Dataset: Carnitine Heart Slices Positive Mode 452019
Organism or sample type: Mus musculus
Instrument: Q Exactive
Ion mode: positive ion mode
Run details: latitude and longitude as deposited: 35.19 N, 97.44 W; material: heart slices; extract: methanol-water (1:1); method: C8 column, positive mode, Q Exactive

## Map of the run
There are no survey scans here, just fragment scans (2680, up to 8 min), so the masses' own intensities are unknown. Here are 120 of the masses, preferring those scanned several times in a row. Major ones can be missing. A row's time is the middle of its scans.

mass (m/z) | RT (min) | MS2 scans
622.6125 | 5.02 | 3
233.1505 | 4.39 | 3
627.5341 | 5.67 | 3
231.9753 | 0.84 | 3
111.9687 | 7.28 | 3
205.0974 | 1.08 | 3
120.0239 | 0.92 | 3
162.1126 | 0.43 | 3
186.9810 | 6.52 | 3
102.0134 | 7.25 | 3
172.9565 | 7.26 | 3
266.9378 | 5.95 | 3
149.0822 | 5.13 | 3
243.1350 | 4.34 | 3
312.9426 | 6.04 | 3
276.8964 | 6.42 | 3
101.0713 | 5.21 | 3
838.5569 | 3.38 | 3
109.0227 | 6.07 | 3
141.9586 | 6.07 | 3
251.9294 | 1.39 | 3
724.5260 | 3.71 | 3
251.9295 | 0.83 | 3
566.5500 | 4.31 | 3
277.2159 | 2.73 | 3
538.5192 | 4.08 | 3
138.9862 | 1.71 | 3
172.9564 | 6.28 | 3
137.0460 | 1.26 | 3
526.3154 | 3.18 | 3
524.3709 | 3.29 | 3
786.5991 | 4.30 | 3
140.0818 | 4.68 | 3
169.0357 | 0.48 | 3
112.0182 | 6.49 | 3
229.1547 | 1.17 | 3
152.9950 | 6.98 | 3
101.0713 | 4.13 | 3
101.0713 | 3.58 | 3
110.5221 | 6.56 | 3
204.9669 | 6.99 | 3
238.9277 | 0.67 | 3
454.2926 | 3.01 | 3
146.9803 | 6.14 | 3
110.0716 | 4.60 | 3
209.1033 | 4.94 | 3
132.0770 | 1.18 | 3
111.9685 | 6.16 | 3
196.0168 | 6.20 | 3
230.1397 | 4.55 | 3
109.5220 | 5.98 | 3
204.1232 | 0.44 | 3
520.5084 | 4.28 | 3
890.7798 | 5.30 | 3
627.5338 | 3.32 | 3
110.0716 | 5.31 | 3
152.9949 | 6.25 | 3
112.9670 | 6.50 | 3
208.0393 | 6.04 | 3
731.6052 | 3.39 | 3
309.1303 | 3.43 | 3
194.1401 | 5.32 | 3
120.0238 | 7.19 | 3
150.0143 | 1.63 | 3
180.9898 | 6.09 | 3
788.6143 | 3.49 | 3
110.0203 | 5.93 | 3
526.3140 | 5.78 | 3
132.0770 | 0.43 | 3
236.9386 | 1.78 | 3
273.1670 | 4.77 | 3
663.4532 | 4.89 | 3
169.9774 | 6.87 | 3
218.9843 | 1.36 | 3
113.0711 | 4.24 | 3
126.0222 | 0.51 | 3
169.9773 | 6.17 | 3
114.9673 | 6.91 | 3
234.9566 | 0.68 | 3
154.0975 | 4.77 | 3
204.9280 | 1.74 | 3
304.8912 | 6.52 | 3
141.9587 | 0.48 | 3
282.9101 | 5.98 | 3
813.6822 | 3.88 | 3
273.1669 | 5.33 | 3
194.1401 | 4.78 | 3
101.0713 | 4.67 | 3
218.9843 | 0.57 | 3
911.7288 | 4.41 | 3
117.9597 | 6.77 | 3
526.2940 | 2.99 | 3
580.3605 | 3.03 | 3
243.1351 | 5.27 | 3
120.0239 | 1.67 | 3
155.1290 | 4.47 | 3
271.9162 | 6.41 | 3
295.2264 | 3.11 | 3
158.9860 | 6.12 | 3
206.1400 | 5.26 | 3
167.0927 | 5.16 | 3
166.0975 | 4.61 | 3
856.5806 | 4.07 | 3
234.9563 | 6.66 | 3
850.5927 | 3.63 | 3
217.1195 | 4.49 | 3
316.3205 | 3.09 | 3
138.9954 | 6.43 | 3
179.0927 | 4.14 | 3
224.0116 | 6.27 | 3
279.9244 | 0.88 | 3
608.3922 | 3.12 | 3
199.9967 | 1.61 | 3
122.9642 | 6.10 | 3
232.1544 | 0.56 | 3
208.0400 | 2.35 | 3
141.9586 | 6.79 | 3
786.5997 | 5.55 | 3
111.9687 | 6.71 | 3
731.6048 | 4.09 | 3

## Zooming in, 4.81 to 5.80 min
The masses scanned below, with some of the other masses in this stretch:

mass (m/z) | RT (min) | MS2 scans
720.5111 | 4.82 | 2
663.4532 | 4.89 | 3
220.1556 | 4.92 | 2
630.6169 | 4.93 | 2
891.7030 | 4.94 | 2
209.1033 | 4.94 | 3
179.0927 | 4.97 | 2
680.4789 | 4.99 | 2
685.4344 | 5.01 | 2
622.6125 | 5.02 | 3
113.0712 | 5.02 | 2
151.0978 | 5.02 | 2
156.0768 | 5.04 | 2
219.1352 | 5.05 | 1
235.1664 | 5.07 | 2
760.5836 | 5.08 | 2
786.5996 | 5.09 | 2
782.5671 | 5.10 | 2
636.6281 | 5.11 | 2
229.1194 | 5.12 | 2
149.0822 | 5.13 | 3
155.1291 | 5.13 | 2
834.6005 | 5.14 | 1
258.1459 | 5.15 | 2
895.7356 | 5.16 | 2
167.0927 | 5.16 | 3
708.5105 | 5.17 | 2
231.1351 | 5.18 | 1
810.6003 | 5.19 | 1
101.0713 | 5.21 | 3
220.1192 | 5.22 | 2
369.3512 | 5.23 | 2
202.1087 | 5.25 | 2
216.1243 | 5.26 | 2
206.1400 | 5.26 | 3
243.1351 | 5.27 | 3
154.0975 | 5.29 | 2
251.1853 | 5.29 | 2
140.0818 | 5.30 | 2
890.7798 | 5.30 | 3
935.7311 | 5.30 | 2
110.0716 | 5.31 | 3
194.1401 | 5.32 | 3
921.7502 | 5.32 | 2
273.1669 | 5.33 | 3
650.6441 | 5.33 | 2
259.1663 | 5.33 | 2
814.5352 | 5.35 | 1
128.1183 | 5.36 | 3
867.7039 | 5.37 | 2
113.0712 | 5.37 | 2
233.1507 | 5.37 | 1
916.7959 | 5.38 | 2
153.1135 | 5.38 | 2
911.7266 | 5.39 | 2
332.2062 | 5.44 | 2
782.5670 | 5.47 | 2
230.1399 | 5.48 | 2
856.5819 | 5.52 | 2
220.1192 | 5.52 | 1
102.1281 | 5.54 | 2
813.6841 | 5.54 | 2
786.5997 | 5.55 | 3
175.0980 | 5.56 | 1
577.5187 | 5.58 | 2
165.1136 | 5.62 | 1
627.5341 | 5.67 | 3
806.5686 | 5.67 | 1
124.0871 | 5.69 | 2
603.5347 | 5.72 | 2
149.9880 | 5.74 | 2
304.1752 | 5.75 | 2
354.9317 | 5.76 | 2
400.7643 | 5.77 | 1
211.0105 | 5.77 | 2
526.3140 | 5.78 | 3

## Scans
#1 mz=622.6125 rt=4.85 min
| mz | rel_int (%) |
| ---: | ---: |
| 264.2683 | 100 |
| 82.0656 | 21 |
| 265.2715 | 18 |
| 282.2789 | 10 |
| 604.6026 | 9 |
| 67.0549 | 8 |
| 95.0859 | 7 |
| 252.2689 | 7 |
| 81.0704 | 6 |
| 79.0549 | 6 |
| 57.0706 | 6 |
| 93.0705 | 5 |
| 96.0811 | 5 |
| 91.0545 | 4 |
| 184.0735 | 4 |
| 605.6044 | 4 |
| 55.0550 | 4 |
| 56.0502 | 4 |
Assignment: [M+H]+ of Cer 18:1;O2/22:0, C40H79NO3 (rule-based lipid annotation). Double-bond positions are not determined.
Assigned peaks: 57.0706: C4H9+ | 67.0549: C5H7+ | 79.0549: C6H7+ | 81.0704: C6H9+ | 82.0656: C5H8N+ | 91.0545: C7H7+ | 93.0705: C7H9+ | 95.0859: C7H11+ | 96.0811: C6H10N+ | 252.2689: C17H34N+ | 264.2683: C18H34N+ | 282.2789: C18H36NO+ | 604.6026: C40H78NO2+

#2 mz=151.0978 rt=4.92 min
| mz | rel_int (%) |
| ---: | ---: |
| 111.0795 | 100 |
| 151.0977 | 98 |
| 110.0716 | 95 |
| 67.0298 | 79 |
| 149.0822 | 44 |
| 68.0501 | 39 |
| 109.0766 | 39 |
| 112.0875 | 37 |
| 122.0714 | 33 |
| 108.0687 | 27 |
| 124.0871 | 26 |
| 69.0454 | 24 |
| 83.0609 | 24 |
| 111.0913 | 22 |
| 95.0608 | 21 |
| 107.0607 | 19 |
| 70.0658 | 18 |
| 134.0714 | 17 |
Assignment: The ion is C7H11N4+. Estimated probability 0.91.
Assigned peaks: 67.0298: C3H3N2+ | 68.0501: C4H6N+ | 69.0454: C3H5N2+ | 70.0658: C4H8N+ | 83.0609: C4H7N2+ | 95.0608: C5H7N2+ | 107.0607: C6H7N2+ | 108.0687: C6H8N2+• | 109.0766: C6H9N2+ | 110.0716: C5H8N3+ | 111.0913: C6H11N2+ | 112.0875: C5H10N3+ | 122.0714: C6H8N3+ | 124.0871: C6H10N3+ | 134.0714: C7H8N3+ | 151.0977: precursor

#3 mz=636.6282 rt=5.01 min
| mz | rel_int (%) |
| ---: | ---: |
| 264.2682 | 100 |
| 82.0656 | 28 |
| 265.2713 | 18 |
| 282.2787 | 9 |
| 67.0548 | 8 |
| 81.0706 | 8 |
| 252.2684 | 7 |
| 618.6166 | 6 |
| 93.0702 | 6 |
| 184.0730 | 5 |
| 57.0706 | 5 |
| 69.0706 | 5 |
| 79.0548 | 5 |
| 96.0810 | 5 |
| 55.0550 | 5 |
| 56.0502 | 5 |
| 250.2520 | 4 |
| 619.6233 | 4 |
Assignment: [M+H]+ of Cer 18:1;O2/23:0, C41H81NO3 (rule-based lipid annotation).
Assigned peaks: 55.0550: C4H7+ | 56.0502: C3H6N+ | 57.0706: C4H9+ | 67.0548: C5H7+ | 69.0706: C5H9+ | 79.0548: C6H7+ | 81.0706: C6H9+ | 82.0656: C5H8N+ | 93.0702: C7H9+ | 96.0810: C6H10N+ | 252.2684: C17H34N+

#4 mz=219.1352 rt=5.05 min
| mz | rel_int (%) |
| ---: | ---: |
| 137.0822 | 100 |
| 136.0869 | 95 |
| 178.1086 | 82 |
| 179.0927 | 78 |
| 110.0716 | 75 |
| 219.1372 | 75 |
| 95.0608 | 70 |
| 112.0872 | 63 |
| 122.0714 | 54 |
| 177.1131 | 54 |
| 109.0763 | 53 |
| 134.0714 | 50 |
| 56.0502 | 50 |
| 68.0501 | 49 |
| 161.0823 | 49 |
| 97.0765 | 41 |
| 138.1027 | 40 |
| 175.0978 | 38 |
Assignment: The ion is C10H15N6+. Estimated probability 0.97.
Assigned peaks: 56.0502: C3H6N+ | 68.0501: C4H6N+ | 95.0608: C5H7N2+ | 97.0765: C5H9N2+ | 109.0763: C6H9N2+ | 110.0716: C5H8N3+ | 112.0872: C5H10N3+ | 122.0714: C6H8N3+ | 134.0714: C7H8N3+ | 136.0869: C7H10N3+ | 137.0822: C6H9N4+ | 138.1027: C7H12N3+ | 161.0823: C8H9N4+ | 175.0978: C9H11N4+ | 178.1086: C8H12N5+ | 219.1372: precursor

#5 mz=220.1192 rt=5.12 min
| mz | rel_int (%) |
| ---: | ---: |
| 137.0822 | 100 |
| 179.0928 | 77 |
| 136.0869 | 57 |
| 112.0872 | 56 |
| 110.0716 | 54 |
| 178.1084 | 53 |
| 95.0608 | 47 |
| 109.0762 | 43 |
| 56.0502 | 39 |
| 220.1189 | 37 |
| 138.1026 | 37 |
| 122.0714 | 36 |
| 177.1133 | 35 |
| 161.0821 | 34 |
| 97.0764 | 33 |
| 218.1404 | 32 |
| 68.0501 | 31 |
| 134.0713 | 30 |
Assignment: Tentative composition C10H14N5O+. Estimated probability 0.69.
Assigned peaks: 56.0502: C3H6N+ | 68.0501: C4H6N+ | 95.0608: C5H7N2+ | 97.0764: C5H9N2+ | 109.0762: C6H9N2+ | 110.0716: C5H8N3+ | 112.0872: C5H10N3+ | 122.0714: C6H8N3+ | 134.0713: C7H8N3+ | 136.0869: C7H10N3+ | 137.0822: C6H9N4+ | 138.1026: C7H12N3+ | 161.0821: C8H9N4+ | 178.1084: C8H12N5+ | 179.0928: C8H11N4O+ | 220.1189: precursor

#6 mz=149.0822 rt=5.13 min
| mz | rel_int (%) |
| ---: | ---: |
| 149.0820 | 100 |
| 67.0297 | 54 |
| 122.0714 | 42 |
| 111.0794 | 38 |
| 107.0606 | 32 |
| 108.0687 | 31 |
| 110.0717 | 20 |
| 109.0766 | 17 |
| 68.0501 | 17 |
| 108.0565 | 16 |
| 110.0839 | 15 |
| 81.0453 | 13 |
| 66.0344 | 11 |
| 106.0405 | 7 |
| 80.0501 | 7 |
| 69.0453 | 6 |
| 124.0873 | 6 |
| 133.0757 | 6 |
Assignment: The ion is C7H9N4+. Estimated probability 0.99.
Assigned peaks: 66.0344: C4H4N+ | 67.0297: C3H3N2+ | 68.0501: C4H6N+ | 69.0453: C3H5N2+ | 80.0501: C5H6N+ | 81.0453: C4H5N2+ | 106.0405: C5H4N3+ | 107.0606: C6H7N2+ | 108.0565: C5H6N3+ | 108.0687: C6H8N2+• | 109.0766: C6H9N2+ | 110.0717: C5H8N3+ | 122.0714: C6H8N3+

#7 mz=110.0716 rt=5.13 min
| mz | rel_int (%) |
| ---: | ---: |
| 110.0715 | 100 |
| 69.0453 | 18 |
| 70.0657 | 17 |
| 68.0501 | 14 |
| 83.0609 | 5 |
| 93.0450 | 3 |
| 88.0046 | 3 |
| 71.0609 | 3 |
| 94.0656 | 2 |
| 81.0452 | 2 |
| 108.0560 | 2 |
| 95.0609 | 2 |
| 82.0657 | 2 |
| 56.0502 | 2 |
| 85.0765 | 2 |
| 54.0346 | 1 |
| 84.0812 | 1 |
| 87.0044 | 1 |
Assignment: The ion is C5H8N3+. Estimated probability 1.00.
Assigned peaks: 54.0346: C3H4N+ | 56.0502: C3H6N+ | 68.0501: C4H6N+ | 69.0453: C3H5N2+ | 70.0657: C4H8N+ | 71.0609: C3H7N2+ | 81.0452: C4H5N2+ | 83.0609: C4H7N2+ | 93.0450: C5H5N2+

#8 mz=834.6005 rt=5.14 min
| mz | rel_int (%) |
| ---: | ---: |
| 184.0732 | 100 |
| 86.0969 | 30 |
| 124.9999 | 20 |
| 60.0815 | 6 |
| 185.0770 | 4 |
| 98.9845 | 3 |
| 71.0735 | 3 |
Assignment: Fragments are those of a phosphatidylcholine. Mass fits PC 40:6, C48H84NO8P, as [M+H]+.
Assigned peaks: 60.0815: C3H10N+ | 86.0969: C5H12N+ | 124.9999: C2H6O4P+ | 184.0732: C5H15NO4P+

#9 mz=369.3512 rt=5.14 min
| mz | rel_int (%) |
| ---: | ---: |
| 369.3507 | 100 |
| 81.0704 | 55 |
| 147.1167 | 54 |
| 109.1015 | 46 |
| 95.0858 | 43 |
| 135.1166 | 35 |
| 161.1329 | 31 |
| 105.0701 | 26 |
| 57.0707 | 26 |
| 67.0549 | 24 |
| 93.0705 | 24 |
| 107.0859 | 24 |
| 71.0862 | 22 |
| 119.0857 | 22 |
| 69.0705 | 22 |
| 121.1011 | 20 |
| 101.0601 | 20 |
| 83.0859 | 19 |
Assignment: The ion is C27H45+. Estimated probability 1.00. Likely class: Steroids and steroid derivatives.
Assigned peaks: 57.0707: C4H9+ | 67.0549: C5H7+ | 69.0705: C5H9+ | 71.0862: C5H11+ | 81.0704: C6H9+ | 83.0859: C6H11+ | 93.0705: C7H9+ | 95.0858: C7H11+ | 105.0701: C8H9+ | 107.0859: C8H11+ | 109.1015: C8H13+ | 119.0857: C9H11+ | 121.1011: C9H13+ | 135.1166: C10H15+ | 147.1167: C11H15+ | 161.1329: C12H17+ | 369.3507: precursor

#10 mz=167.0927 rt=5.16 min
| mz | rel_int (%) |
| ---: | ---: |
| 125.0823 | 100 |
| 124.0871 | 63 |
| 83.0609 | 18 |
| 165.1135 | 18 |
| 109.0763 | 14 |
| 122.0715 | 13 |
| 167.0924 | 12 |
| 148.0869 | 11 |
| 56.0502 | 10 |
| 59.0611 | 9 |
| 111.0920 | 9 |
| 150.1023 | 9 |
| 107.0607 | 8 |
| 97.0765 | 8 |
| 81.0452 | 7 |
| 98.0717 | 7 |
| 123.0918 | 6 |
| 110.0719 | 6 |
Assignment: Ion C7H11N4O+, likely [M+H]+ of C7H10N4O; structure open. Estimated probability 0.90. Likely class: Organonitrogen compounds.
Assigned peaks: 56.0502: C3H6N+ | 59.0611: C2H7N2+ | 81.0452: C4H5N2+ | 83.0609: C4H7N2+ | 97.0765: C5H9N2+ | 98.0717: C4H8N3+ | 107.0607: C6H7N2+ | 109.0763: C6H9N2+ | 110.0719: C5H8N3+ | 111.0920: C6H11N2+ | 122.0715: C6H8N3+ | 124.0871: C6H10N3+ | 125.0823: C5H9N4+ | 167.0924: precursor
Structure candidates for C7H10N4O [M+H]+, most likely first: CC(=O)Nc1nc(C)nc(C)n1 (in silico) (0.06) | CC(=O)Nc1nnc(C)c(C)n1 (in silico) (0.05) | N-[6-(methylamino)pyrimidin-4-yl]acetamide, CNc1cc(NC(C)=O)ncn1 (0.04) | something else (0.85)

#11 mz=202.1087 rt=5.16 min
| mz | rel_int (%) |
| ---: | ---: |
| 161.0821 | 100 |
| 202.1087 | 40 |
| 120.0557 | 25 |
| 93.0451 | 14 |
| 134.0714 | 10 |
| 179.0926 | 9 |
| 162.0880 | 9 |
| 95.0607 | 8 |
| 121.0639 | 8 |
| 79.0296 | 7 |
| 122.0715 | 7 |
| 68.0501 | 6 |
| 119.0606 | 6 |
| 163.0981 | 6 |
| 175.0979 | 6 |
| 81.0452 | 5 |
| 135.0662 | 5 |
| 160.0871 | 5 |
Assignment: The ion is C10H12N5+. Estimated probability 0.99.
Assigned peaks: 68.0501: C4H6N+ | 79.0296: C4H3N2+ | 81.0452: C4H5N2+ | 93.0451: C5H5N2+ | 95.0607: C5H7N2+ | 119.0606: C7H7N2+ | 120.0557: C6H6N3+ | 122.0715: C6H8N3+ | 134.0714: C7H8N3+ | 135.0662: C6H7N4+ | 160.0871: C9H10N3+ | 161.0821: C8H9N4+ | 163.0981: C8H11N4+ | 175.0979: C9H11N4+ | 202.1087: precursor

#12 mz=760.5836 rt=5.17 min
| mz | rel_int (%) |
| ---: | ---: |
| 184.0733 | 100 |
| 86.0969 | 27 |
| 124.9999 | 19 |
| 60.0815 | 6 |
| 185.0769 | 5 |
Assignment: [M+H]+ of PC 34:1, C42H82NO8P (rule-based lipid annotation).
Assigned peaks: 60.0815: C3H10N+ | 86.0969: C5H12N+ | 124.9999: C2H6O4P+ | 184.0733: C5H15NO4P+

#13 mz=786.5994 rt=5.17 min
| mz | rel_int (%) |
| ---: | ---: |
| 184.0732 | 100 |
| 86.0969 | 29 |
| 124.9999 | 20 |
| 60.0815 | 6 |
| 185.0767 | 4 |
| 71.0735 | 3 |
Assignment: phosphatidylcholine; PC 36:2; C44H84NO8P; [M+H]+.
Assigned peaks: 60.0815: C3H10N+ | 86.0969: C5H12N+ | 124.9999: C2H6O4P+ | 184.0732: C5H15NO4P+

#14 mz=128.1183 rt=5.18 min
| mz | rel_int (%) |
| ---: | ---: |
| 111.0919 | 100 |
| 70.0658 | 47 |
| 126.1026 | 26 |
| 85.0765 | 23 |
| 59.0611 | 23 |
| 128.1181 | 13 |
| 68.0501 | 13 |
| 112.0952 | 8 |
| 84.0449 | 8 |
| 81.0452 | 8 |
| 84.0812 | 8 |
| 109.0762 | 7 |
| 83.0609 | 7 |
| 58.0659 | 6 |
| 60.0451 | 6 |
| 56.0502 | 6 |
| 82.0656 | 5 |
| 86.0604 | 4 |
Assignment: The ion is C6H14N3+. Estimated probability 1.00.
Assigned peaks: 56.0502: C3H6N+ | 58.0659: C3H8N+ | 59.0611: C2H7N2+ | 68.0501: C4H6N+ | 70.0658: C4H8N+ | 82.0656: C5H8N+ | 83.0609: C4H7N2+ | 84.0812: C5H10N+ | 85.0765: C4H9N2+ | 111.0919: C6H11N2+ | 128.1181: precursor
Structure candidates for C6H13N3 [M+H]+, most likely first: 2-(2-methyl-4,5-dihydroimidazol-1-yl)ethanamine, CC1=NCCN1CCN (0.10) | something else (0.90)

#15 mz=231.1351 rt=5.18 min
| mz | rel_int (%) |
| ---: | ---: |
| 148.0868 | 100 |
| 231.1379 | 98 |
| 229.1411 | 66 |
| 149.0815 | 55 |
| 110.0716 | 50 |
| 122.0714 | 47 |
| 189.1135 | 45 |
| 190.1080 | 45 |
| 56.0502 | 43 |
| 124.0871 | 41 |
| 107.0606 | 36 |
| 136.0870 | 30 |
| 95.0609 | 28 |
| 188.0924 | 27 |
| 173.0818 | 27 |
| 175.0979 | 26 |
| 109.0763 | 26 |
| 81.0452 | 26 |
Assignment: The ion is C11H15N6+. This ion alone may not settle the call. Estimated probability 0.95.
Assigned peaks: 56.0502: C3H6N+ | 81.0452: C4H5N2+ | 95.0609: C5H7N2+ | 107.0606: C6H7N2+ | 109.0763: C6H9N2+ | 110.0716: C5H8N3+ | 122.0714: C6H8N3+ | 124.0871: C6H10N3+ | 136.0870: C7H10N3+ | 148.0868: C8H10N3+ | 173.0818: C9H9N4+ | 175.0979: C9H11N4+ | 189.1135: C10H13N4+ | 231.1379: precursor

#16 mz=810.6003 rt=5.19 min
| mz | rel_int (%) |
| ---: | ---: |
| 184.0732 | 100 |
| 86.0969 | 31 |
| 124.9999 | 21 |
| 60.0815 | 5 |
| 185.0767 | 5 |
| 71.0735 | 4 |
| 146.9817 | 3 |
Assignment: Ion C46H85NO8P+, likely [M+H]+ of C46H84NO8P; structure open. Estimated probability 0.94. Likely class: Glycerophospholipids.
Assigned peaks: 60.0815: C3H10N+ | 86.0969: C5H12N+ | 124.9999: C2H6O4P+ | 184.0732: C5H15NO4P+

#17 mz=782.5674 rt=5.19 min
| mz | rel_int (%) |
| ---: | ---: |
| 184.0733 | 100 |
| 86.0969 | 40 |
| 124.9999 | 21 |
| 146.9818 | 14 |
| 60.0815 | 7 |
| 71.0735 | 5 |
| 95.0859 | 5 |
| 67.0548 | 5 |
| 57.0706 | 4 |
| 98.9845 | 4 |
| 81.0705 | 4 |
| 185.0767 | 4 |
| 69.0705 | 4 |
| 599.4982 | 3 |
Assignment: The ion is C42H82NNaO8P+. Estimated probability 0.95. Likely class: Glycerophospholipids.
Assigned peaks: 57.0706: C4H9+ | 60.0815: C3H10N+ | 67.0548: C5H7+ | 86.0969: C5H12N+ | 95.0859: C7H11+ | 146.9818: C2H5NaO4P+

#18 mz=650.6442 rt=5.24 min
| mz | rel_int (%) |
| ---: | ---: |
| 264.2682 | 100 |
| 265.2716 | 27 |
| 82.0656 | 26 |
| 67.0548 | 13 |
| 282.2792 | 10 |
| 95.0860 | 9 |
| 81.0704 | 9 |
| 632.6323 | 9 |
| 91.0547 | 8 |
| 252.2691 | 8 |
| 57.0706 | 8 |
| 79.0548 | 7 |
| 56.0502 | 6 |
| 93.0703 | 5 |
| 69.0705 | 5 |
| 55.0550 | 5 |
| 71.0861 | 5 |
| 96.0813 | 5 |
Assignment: ceramide; Cer 18:1;O2/24:0; C42H83NO3; [M+H]+.
Assigned peaks: 55.0550: C4H7+ | 56.0502: C3H6N+ | 57.0706: C4H9+ | 67.0548: C5H7+ | 69.0705: C5H9+ | 71.0861: C5H11+ | 79.0548: C6H7+ | 81.0704: C6H9+ | 82.0656: C5H8N+ | 91.0547: C7H7+ | 93.0703: C7H9+ | 95.0860: C7H11+ | 96.0813: C6H10N+ | 252.2691: C17H34N+ | 264.2682: C18H34N+ | 282.2792: C18H36NO+

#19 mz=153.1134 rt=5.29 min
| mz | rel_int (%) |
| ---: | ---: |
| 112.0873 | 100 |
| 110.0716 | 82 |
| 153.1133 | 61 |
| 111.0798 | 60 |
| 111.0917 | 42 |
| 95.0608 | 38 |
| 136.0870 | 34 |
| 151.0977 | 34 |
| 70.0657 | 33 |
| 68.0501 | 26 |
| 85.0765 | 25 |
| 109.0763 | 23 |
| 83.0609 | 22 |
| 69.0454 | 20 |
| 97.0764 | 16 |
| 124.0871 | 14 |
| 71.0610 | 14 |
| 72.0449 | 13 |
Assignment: The ion is C7H13N4+. Estimated probability 0.98.
Assigned peaks: 68.0501: C4H6N+ | 69.0454: C3H5N2+ | 70.0657: C4H8N+ | 71.0610: C3H7N2+ | 83.0609: C4H7N2+ | 85.0765: C4H9N2+ | 95.0608: C5H7N2+ | 97.0764: C5H9N2+ | 109.0763: C6H9N2+ | 110.0716: C5H8N3+ | 111.0917: C6H11N2+ | 112.0873: C5H10N3+ | 124.0871: C6H10N3+ | 136.0870: C7H10N3+ | 153.1133: precursor

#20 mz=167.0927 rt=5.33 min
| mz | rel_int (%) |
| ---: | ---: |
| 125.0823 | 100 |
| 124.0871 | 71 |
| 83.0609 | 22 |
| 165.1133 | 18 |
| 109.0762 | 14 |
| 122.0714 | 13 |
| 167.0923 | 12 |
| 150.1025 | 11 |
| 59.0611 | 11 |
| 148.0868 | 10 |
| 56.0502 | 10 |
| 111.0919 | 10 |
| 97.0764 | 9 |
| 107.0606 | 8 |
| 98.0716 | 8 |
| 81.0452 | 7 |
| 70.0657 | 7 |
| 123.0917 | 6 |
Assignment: Ion C7H11N4O+, likely [M+H]+ of C7H10N4O; structure open. Estimated probability 0.90. Likely class: Organonitrogen compounds.
Assigned peaks: 56.0502: C3H6N+ | 59.0611: C2H7N2+ | 70.0657: C4H8N+ | 81.0452: C4H5N2+ | 83.0609: C4H7N2+ | 97.0764: C5H9N2+ | 98.0716: C4H8N3+ | 107.0606: C6H7N2+ | 109.0762: C6H9N2+ | 111.0919: C6H11N2+ | 122.0714: C6H8N3+ | 124.0871: C6H10N3+ | 125.0823: C5H9N4+ | 167.0923: precursor
Structure candidates for C7H10N4O [M+H]+, most likely first: CC(=O)Nc1nc(C)nc(C)n1 (in silico) (0.06) | CC(=O)Nc1nnc(C)c(C)n1 (in silico) (0.05) | N-[6-(methylamino)pyrimidin-4-yl]acetamide, CNc1cc(NC(C)=O)ncn1 (0.04) | something else (0.85)

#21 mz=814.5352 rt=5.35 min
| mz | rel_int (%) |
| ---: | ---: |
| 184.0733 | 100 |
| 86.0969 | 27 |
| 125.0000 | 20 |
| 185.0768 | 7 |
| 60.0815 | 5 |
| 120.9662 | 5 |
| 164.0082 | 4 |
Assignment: The ion is C45H78NNaO8P+. Estimated probability 0.94. Likely class: Glycerophospholipids. This ion alone may not settle the call.
Assigned peaks: 60.0815: C3H10N+ | 86.0969: C5H12N+

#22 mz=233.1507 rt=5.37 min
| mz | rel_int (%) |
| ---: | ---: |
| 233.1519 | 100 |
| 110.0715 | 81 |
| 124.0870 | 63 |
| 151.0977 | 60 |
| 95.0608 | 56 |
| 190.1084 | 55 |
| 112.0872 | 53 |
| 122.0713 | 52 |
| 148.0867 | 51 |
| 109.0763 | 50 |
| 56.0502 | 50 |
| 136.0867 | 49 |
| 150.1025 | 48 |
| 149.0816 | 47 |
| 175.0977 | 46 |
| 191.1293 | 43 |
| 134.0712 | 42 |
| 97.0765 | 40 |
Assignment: The ion is C11H17N6+. This ion alone may not settle the call. Estimated probability 0.94.
Assigned peaks: 56.0502: C3H6N+ | 95.0608: C5H7N2+ | 97.0765: C5H9N2+ | 109.0763: C6H9N2+ | 110.0715: C5H8N3+ | 112.0872: C5H10N3+ | 122.0713: C6H8N3+ | 124.0870: C6H10N3+ | 134.0712: C7H8N3+ | 136.0867: C7H10N3+ | 148.0867: C8H10N3+ | 150.1025: C8H12N3+ | 151.0977: C7H11N4+ | 175.0977: C9H11N4+ | 190.1084: C9H12N5+ | 191.1293: C10H15N4+ | 233.1519: precursor

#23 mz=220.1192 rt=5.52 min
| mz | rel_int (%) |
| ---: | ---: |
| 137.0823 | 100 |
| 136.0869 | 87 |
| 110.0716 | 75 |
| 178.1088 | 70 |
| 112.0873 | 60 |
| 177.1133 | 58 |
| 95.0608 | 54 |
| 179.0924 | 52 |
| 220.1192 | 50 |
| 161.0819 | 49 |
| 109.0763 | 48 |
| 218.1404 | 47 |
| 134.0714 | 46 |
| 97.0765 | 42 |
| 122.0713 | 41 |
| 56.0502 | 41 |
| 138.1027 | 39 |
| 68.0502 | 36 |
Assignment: Tentative composition C10H14N5O+. Estimated probability 0.69.
Assigned peaks: 56.0502: C3H6N+ | 68.0502: C4H6N+ | 95.0608: C5H7N2+ | 97.0765: C5H9N2+ | 109.0763: C6H9N2+ | 110.0716: C5H8N3+ | 112.0873: C5H10N3+ | 122.0713: C6H8N3+ | 134.0714: C7H8N3+ | 136.0869: C7H10N3+ | 137.0823: C6H9N4+ | 138.1027: C7H12N3+ | 161.0819: C8H9N4+ | 178.1088: C8H12N5+ | 179.0924: C8H11N4O+ | 220.1192: precursor

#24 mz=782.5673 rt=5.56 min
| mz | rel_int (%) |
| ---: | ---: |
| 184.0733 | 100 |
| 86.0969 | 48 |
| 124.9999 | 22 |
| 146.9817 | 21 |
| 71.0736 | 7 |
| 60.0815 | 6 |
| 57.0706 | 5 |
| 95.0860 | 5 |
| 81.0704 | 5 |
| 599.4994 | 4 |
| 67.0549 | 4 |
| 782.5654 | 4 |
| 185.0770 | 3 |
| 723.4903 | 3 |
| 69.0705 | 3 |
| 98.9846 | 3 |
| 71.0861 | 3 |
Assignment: The ion is C42H82NNaO8P+. Estimated probability 0.95. Likely class: Glycerophospholipids.
Assigned peaks: 57.0706: C4H9+ | 60.0815: C3H10N+ | 67.0549: C5H7+ | 81.0704: C6H9+ | 86.0969: C5H12N+ | 95.0860: C7H11+ | 146.9817: C2H5NaO4P+ | 782.5654: precursor

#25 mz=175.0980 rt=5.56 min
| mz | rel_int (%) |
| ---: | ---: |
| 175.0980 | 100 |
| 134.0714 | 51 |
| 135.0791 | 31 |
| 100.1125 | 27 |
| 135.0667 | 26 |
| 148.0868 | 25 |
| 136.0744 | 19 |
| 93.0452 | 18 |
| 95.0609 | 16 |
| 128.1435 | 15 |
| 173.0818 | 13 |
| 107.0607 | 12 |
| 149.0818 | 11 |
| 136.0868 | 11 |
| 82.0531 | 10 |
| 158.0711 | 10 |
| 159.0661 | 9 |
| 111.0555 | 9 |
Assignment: The ion is C9H11N4+. Estimated probability 0.96.
Assigned peaks: 93.0452: C5H5N2+ | 95.0609: C5H7N2+ | 107.0607: C6H7N2+ | 134.0714: C7H8N3+ | 135.0667: C6H7N4+ | 135.0791: C7H9N3+• | 136.0744: C6H8N4+• | 136.0868: C7H10N3+ | 148.0868: C8H10N3+ | 149.0818: C7H9N4+ | 158.0711: C9H8N3+ | 159.0661: C8H7N4+ | 175.0980: precursor

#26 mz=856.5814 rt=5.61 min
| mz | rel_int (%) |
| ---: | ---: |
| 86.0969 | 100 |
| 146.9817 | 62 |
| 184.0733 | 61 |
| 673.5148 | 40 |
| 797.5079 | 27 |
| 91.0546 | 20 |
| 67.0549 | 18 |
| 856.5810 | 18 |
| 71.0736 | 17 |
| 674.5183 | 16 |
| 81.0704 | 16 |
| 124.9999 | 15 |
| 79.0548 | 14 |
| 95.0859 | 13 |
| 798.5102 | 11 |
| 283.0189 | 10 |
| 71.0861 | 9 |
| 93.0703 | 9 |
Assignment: Ion C48H84NNaO8P+, likely [M+Na]+ of C48H84NO8P; structure open. Estimated probability 0.90. Likely class: Glycerophospholipids.
Assigned peaks: 67.0549: C5H7+ | 71.0861: C5H11+ | 79.0548: C6H7+ | 81.0704: C6H9+ | 86.0969: C5H12N+ | 91.0546: C7H7+ | 93.0703: C7H9+ | 95.0859: C7H11+ | 146.9817: C2H5NaO4P+ | 856.5810: precursor

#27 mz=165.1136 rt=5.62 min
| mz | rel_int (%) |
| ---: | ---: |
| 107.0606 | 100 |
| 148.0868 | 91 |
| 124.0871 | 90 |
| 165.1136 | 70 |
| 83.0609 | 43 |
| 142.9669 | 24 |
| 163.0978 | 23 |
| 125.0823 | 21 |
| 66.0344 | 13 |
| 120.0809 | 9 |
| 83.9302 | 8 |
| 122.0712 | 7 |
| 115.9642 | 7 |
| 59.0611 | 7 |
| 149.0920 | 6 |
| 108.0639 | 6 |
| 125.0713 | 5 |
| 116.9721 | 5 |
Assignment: The ion is C8H13N4+. Estimated probability 1.00.
Assigned peaks: 59.0611: C2H7N2+ | 66.0344: C4H4N+ | 83.0609: C4H7N2+ | 107.0606: C6H7N2+ | 122.0712: C6H8N3+ | 124.0871: C6H10N3+ | 125.0823: C5H9N4+ | 148.0868: C8H10N3+ | 165.1136: precursor

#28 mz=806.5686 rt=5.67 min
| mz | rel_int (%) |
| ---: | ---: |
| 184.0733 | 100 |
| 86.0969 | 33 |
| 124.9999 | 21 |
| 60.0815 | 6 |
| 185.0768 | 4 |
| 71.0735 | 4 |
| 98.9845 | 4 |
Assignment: [M+H]+ of PC 38:6, C46H80NO8P. Estimated probability 0.99.
Assigned peaks: 60.0815: C3H10N+ | 86.0969: C5H12N+ | 124.9999: C2H6O4P+ | 184.0733: C5H15NO4P+

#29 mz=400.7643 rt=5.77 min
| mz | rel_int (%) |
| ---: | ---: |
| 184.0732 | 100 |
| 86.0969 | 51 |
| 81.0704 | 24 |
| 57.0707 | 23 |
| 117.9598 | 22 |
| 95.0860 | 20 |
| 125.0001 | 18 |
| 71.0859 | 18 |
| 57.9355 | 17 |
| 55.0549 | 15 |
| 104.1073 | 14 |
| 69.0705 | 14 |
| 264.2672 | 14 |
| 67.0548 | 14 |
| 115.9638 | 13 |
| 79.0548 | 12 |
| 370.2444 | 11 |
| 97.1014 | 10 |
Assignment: Fragments with one fitting formula: 104.1073 C5H14NO+, 97.1014 C7H13+, 95.0860 C7H11+, 86.0969 C5H12N+, 81.0704 C6H9+, 79.0548 C6H7+, 71.0859 C5H11+, 69.0705 C5H9+, 67.0548 C5H7+, 57.0707 C4H9+, 55.0549 C4H7+.

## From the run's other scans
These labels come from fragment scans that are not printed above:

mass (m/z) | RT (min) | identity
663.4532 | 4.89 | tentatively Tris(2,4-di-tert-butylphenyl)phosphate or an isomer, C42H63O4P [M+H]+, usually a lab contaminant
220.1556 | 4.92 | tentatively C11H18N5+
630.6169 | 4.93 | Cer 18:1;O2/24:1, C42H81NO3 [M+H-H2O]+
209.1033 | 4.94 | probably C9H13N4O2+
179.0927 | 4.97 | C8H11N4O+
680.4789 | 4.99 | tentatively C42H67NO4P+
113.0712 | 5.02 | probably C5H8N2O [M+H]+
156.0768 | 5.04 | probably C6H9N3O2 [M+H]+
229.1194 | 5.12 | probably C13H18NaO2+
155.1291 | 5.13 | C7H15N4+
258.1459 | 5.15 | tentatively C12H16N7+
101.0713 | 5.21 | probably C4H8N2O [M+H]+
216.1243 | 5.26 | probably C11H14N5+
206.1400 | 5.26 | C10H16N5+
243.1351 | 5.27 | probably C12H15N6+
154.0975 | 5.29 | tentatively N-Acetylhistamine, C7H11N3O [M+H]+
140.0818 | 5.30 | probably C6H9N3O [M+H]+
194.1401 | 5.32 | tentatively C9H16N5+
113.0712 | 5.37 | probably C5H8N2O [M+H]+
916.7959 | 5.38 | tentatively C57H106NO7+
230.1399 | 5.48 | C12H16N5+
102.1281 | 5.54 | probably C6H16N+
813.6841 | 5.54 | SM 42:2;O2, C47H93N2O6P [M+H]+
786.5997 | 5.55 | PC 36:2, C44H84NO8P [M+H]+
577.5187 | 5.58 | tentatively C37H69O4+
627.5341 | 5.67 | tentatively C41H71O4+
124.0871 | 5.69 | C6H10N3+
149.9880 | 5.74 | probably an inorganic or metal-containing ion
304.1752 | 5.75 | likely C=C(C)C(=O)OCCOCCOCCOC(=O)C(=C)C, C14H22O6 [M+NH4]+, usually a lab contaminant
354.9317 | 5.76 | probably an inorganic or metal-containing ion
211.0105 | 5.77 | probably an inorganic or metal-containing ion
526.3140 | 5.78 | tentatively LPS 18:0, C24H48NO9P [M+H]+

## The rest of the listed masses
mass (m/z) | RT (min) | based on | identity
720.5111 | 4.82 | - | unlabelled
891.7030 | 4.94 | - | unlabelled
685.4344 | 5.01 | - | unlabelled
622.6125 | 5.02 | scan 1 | Cer 18:1;O2/22:0, C40H79NO3 [M+H]+
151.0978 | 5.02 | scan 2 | C7H11N4+
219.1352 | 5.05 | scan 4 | C10H15N6+
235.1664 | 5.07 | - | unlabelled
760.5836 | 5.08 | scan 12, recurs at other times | PC 34:1, C42H82NO8P [M+H]+ (perhaps background, or a peak's tail)
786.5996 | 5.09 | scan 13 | PC 36:2, C44H84NO8P [M+H]+
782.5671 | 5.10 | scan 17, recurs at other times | C42H82NNaO8P+ (perhaps background, or a peak's tail)
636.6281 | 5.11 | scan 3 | Cer 18:1;O2/23:0, C41H81NO3 [M+H]+
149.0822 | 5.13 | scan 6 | C7H9N4+
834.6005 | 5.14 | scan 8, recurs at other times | PC 40:6, C48H84NO8P [M+H]+ (perhaps background, or a peak's tail)
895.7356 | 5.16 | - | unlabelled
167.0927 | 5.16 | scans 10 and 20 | probably C7H10N4O [M+H]+
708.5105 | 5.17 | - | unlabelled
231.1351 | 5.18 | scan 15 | probably C11H15N6+
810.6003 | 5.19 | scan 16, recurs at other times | probably C46H84NO8P [M+H]+ (perhaps background, or a peak's tail)
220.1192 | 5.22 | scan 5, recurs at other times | tentatively C10H14N5O+ (perhaps background, or a peak's tail)
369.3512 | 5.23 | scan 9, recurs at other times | C27H45+ (perhaps background, or a peak's tail)
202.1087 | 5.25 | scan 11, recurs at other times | C10H12N5+ (perhaps background, or a peak's tail)
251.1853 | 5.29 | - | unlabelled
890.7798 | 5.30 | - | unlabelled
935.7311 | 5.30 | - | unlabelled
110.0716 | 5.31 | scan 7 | C5H8N3+
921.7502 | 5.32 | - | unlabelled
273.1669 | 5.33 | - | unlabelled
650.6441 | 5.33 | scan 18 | Cer 18:1;O2/24:0, C42H83NO3 [M+H]+
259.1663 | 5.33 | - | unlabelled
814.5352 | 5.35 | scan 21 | probably C45H78NNaO8P+
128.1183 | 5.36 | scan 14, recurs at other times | C6H14N3+ (perhaps background, or a peak's tail)
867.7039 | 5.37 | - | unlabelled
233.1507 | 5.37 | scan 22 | probably C11H17N6+
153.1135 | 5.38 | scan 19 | C7H13N4+
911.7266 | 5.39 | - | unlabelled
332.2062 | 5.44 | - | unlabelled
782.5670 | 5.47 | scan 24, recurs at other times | C42H82NNaO8P+ (perhaps background, or a peak's tail)
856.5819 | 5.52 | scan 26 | probably C48H84NO8P [M+Na]+
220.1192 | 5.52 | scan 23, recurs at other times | tentatively C10H14N5O+ (perhaps background, or a peak's tail)
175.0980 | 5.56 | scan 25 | C9H11N4+
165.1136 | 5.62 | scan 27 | C8H13N4+
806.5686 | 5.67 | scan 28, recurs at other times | PC 38:6, C46H80NO8P [M+H]+ (perhaps background, or a peak's tail)
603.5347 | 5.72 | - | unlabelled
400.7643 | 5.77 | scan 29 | unlabelled